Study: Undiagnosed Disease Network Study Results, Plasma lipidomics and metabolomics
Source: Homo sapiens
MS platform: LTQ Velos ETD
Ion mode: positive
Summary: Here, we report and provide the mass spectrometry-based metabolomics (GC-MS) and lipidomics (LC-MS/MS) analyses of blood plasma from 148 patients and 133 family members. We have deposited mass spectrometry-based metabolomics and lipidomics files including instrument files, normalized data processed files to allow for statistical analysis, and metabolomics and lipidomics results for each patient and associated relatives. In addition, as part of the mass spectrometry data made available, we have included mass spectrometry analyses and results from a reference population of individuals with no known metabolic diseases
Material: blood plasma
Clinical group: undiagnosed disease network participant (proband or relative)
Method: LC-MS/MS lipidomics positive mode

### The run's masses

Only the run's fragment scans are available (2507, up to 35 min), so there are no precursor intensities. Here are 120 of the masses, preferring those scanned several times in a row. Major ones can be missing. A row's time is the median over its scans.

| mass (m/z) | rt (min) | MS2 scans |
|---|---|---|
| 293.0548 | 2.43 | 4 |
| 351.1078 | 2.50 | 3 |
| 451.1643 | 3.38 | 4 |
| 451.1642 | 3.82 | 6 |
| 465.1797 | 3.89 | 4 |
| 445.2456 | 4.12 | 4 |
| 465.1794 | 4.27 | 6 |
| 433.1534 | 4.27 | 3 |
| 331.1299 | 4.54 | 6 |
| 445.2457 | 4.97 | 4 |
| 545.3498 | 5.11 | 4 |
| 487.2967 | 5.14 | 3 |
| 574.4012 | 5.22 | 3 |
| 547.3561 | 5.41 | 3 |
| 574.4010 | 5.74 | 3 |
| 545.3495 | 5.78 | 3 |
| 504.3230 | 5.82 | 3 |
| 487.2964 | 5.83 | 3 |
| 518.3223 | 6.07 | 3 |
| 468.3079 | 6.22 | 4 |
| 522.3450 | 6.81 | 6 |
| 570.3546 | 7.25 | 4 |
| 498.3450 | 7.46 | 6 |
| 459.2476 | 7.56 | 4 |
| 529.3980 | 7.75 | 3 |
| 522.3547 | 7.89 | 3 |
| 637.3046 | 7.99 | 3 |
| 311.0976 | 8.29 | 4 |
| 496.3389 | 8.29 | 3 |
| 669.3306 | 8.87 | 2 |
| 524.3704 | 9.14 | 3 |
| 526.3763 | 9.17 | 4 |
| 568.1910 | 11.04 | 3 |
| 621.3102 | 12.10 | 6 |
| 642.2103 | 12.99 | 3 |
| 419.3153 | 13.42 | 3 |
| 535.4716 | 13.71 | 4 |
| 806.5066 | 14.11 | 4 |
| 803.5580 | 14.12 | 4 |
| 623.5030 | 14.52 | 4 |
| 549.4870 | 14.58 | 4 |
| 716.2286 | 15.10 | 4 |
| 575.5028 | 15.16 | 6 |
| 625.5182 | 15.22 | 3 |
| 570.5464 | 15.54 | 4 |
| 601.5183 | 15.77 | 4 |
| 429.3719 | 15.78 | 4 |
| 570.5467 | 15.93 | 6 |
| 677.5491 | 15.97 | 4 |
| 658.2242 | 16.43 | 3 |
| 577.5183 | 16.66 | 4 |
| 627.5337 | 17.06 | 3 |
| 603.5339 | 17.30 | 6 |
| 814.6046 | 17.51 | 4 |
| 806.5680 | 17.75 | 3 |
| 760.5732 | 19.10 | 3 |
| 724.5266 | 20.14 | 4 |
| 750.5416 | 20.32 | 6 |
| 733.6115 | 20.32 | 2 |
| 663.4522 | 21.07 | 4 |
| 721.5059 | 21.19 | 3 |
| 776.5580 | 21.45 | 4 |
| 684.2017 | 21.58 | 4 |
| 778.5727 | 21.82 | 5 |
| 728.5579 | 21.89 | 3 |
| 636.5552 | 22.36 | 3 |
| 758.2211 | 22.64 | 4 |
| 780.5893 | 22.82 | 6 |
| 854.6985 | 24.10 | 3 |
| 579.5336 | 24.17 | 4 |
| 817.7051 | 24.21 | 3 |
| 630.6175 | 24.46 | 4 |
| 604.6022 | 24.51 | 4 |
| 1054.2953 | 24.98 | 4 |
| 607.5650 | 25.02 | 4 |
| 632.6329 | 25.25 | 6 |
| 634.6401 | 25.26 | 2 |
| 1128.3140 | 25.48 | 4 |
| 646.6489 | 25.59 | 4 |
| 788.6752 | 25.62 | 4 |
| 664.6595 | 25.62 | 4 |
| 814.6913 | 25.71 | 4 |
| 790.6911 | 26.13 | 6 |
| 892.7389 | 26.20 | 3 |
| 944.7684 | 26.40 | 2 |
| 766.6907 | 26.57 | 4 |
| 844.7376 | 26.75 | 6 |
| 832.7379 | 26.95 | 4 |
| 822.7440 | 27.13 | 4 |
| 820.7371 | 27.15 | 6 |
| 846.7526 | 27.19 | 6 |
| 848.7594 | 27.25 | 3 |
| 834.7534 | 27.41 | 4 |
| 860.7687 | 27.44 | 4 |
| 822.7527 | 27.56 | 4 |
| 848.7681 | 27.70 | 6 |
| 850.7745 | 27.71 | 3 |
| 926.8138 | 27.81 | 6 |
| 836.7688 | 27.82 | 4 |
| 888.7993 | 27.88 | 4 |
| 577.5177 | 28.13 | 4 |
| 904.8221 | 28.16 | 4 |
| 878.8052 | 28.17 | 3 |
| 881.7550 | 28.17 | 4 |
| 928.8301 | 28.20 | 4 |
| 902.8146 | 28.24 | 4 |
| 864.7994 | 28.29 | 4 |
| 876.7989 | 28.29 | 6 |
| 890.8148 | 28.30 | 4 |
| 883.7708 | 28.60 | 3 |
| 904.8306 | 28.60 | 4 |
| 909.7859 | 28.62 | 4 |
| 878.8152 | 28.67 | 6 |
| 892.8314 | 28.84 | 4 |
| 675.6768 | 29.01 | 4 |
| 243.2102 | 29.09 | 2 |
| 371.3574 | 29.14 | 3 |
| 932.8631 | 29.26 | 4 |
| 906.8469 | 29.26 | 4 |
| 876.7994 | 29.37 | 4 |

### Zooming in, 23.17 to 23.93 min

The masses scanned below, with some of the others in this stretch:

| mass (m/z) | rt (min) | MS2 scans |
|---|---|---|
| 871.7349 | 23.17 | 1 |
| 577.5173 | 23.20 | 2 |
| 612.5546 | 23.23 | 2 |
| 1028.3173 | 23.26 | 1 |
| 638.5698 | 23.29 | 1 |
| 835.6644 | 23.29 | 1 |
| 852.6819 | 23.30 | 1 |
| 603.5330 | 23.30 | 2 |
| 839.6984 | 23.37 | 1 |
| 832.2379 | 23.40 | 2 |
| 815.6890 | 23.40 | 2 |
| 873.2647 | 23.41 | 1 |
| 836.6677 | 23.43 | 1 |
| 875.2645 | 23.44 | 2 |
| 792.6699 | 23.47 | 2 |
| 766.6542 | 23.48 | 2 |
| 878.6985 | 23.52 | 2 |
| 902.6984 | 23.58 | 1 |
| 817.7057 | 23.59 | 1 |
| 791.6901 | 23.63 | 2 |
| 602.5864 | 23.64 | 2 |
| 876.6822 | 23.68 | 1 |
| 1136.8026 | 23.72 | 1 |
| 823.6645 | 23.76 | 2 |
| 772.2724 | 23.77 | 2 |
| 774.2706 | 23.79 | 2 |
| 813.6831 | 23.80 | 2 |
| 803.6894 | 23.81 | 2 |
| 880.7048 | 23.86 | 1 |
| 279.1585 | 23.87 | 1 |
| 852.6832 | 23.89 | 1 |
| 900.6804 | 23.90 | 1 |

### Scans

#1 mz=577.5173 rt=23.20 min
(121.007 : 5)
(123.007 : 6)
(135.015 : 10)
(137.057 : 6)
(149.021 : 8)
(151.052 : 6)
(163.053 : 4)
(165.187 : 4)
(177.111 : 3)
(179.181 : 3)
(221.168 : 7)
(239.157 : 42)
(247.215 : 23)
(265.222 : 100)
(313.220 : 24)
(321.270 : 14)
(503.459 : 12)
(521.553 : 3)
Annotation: Ion formula C37H69O4+; adduct and structure open. A better scan would help confirm this. Some main peaks are unassigned, so the spectrum may be mixed.

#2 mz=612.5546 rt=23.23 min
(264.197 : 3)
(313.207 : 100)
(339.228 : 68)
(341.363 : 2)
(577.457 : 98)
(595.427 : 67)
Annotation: Ion formula probably C37H74NO5+. A better scan would help confirm this. Some main peaks are unassigned, so the spectrum may be mixed.

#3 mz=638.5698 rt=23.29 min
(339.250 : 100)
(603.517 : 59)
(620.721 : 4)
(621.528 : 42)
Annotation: Reads as inorganic or metal-containing ion.

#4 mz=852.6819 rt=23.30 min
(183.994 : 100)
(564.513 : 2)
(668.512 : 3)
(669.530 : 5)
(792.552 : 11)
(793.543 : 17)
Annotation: Likely formula C50H94NO7P ([M+H]+, ion C50H95NO7P+). A better scan would help confirm this.

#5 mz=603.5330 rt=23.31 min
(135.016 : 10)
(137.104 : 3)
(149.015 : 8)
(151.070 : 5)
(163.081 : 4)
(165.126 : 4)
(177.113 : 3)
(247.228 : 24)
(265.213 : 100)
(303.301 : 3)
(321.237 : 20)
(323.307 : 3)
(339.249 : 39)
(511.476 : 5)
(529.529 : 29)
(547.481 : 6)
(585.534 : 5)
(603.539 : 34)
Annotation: Ion formula C39H71O4+; adduct and structure open. A better scan would help confirm this. Some main peaks are unassigned, so the spectrum may be mixed.

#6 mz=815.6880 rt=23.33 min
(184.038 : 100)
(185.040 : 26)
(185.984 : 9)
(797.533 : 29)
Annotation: Ion formula probably C47H94N2O6P+. What was isolated is the M+2 isotope of that ion.

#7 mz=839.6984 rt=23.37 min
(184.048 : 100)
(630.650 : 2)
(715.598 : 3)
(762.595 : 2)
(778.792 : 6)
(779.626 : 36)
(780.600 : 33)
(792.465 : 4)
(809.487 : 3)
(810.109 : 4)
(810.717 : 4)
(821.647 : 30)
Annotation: Ion formula C49H96N2O6P+; adduct and structure open. A better scan would help confirm this.

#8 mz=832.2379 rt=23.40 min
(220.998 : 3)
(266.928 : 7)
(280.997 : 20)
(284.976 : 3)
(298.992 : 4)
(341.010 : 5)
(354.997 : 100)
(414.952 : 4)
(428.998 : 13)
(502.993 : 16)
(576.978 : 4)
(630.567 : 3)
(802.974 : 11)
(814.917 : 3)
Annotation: Reads as siloxane background ion. A better scan would help confirm this.

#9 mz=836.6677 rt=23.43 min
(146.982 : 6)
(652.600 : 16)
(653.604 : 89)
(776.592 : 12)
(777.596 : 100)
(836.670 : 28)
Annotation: Ion formula C47H93N2NaO6P+; adduct and structure open. Likely class: Sphingolipids. What was isolated is the M+1 isotope of that ion.

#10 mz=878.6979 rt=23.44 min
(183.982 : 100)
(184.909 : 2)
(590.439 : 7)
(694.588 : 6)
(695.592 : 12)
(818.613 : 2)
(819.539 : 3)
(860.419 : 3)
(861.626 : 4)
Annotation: Ion formula probably C52H97NO7P+. Some main peaks are unassigned, so the spectrum may be mixed.

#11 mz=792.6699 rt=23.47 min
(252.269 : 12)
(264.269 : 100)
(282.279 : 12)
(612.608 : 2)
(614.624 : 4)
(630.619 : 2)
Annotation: Likely the lipid HexCer 42:2;O2 (C48H91NO8, [M+H-H2O]+).
Peak assignments: 614.624 = C42H80NO+; 282.279 = C18H36NO+; 264.269 = C18H34N+; 252.269 = C17H34N+

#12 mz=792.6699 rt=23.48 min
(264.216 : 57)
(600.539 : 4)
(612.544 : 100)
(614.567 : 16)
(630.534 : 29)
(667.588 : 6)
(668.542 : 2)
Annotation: Ion formula probably C48H90NO7+. A better scan would help confirm this.

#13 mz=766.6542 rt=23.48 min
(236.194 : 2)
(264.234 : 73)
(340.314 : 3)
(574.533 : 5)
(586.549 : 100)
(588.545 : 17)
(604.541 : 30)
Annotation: Ion formula C46H88NO7+; adduct and structure open. A better scan would help confirm this.

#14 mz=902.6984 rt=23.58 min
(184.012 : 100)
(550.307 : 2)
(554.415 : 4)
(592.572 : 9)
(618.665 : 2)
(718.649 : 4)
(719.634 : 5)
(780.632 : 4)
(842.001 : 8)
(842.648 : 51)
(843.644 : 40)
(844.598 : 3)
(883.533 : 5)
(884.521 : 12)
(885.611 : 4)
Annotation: Ion formula probably C54H97NO7P+. A better scan would help confirm this.

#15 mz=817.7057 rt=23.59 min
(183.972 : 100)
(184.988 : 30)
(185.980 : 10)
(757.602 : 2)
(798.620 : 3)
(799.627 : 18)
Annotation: Ion formula probably C47H96N2O6P+. What was isolated is the M+2 isotope of that ion.

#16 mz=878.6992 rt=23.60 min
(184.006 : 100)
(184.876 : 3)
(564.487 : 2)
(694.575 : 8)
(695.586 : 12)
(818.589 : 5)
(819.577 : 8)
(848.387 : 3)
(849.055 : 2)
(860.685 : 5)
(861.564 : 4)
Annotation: Likely the lipid PC O-44:5 (C52H96NO7P, [M+H]+). A better scan would help confirm this.
Peak assignments: 695.586 = C45H77NO4+•; 694.575 = C38H81NO7P+

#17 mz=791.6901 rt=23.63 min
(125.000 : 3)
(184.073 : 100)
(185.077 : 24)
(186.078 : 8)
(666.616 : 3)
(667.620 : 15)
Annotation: Likely the lipid SM 40:0;O2 (C45H93N2O6P, [M+H]+). What was isolated is the M+2 isotope of that ion.

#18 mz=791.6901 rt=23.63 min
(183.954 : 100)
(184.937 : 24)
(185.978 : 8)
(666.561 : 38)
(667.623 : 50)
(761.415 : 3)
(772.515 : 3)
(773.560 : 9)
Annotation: Ion formula probably C45H94N2O6P+. What was isolated is the M+2 isotope of that ion.

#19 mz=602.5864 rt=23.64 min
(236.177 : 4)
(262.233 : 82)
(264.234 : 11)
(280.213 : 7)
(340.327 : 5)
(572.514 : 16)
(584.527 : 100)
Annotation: Ion formula C40H76NO2+; adduct and structure open. A better scan would help confirm this. Some main peaks are unassigned, so the spectrum may be mixed.

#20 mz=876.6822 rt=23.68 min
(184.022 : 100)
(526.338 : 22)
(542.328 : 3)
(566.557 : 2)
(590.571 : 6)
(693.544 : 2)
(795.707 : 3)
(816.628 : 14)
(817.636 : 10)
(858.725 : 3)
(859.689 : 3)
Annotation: Ion formula probably C52H95NO7P+. A better scan would help confirm this. Some main peaks are unassigned, so the spectrum may be mixed.

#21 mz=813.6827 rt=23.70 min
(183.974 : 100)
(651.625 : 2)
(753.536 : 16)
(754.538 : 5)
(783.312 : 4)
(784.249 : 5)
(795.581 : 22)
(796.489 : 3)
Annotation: Ion formula C47H94N2O6P+; adduct and structure open. A better scan would help confirm this.

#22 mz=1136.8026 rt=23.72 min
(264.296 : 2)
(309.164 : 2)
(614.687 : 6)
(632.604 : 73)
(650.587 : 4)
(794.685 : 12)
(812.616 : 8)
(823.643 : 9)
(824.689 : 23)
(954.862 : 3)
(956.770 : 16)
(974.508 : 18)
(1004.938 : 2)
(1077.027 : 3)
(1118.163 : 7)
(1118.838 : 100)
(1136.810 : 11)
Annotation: Ion formula probably C60H114NO18+. A better scan would help confirm this.

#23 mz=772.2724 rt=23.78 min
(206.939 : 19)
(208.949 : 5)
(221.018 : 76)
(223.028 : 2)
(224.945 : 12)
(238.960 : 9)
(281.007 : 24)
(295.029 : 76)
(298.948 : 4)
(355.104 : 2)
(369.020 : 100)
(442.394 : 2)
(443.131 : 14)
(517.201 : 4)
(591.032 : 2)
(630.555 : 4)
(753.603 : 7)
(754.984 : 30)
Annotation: Reads as siloxane background ion. A better scan would help confirm this.

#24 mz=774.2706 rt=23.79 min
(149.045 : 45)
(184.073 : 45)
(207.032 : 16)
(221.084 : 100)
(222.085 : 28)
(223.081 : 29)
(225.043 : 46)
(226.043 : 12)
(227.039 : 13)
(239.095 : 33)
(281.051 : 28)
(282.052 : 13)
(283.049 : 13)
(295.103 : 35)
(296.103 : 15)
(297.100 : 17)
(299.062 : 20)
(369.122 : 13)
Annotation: By mass alone: 149.045 C5H9O5+.

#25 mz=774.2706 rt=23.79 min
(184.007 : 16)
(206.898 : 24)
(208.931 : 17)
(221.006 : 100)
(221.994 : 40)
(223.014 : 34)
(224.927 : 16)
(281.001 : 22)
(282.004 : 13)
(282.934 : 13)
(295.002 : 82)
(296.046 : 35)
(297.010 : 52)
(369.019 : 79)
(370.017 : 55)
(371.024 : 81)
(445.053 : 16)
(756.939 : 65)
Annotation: Reads as siloxane background ion. A better scan would help confirm this.

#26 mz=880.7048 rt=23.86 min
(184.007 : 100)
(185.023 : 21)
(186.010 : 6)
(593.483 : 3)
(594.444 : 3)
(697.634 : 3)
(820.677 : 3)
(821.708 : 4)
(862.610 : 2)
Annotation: Ion formula probably C52H97NO7P+. What was isolated is the M+2 isotope of that ion.

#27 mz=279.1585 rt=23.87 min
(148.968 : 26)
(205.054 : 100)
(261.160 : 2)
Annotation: Ion formula probably C16H23O4+. Some main peaks are unassigned, so the spectrum may be mixed.

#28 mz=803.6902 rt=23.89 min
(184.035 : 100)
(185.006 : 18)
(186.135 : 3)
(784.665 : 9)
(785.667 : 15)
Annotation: Ion formula probably C46H94N2O6P+. What was isolated is the M+2 isotope of that ion.

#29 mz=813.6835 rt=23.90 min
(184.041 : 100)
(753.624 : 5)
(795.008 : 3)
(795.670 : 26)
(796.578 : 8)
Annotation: Likely formula C47H93N2O6P ([M+H]+, ion C47H94N2O6P+). A better scan would help confirm this.

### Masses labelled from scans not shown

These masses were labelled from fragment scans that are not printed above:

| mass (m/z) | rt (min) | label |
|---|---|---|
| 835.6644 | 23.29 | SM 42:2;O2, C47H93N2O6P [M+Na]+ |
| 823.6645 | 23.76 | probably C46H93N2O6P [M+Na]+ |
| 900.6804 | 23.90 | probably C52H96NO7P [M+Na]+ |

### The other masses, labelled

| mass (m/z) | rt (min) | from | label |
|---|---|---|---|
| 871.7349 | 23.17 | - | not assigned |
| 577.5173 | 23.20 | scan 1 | probably C37H69O4+ (the spectrum may be mixed) |
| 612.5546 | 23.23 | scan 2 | tentatively C37H74NO5+ (the spectrum may be mixed) |
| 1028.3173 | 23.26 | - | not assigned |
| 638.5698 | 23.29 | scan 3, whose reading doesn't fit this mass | not assigned |
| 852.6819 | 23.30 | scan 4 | probably C50H94NO7P [M+H]+ |
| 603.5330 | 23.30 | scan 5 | probably C39H71O4+ (the spectrum may be mixed) |
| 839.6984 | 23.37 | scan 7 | probably C49H96N2O6P+ |
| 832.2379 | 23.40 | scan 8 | probably a siloxane background ion |
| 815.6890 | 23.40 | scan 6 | perhaps an isotope peak of C47H94N2O6P+ |
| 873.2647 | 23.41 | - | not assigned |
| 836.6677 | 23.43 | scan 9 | perhaps an isotope peak of C47H93N2NaO6P+ |
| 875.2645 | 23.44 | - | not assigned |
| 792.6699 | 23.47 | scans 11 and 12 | likely HexCer 42:2;O2, C48H91NO8 [M+H-H2O]+ |
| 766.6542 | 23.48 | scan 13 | probably C46H88NO7+ |
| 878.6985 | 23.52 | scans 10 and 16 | likely PC O-44:5, C52H96NO7P [M+H]+ |
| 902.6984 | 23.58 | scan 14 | tentatively C54H97NO7P+ |
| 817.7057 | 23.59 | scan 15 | perhaps an isotope peak of C47H96N2O6P+ |
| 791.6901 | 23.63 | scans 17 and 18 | perhaps an isotope peak of C45H94N2O6P+ |
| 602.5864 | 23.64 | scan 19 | probably C40H76NO2+ (the spectrum may be mixed) |
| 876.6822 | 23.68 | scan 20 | tentatively C52H95NO7P+ (the spectrum may be mixed) |
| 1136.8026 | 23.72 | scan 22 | tentatively C60H114NO18+ |
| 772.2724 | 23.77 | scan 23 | probably a siloxane background ion |
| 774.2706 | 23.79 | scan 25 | probably a siloxane background ion |
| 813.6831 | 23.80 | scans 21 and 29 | probably C47H93N2O6P [M+H]+ |
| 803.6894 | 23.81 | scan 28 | perhaps an isotope peak of C46H94N2O6P+ |
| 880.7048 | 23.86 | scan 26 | perhaps an isotope peak of C52H97NO7P+ |
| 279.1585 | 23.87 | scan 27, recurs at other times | tentatively C16H23O4+ (the spectrum may be mixed) (perhaps background, or a peak's tail) |
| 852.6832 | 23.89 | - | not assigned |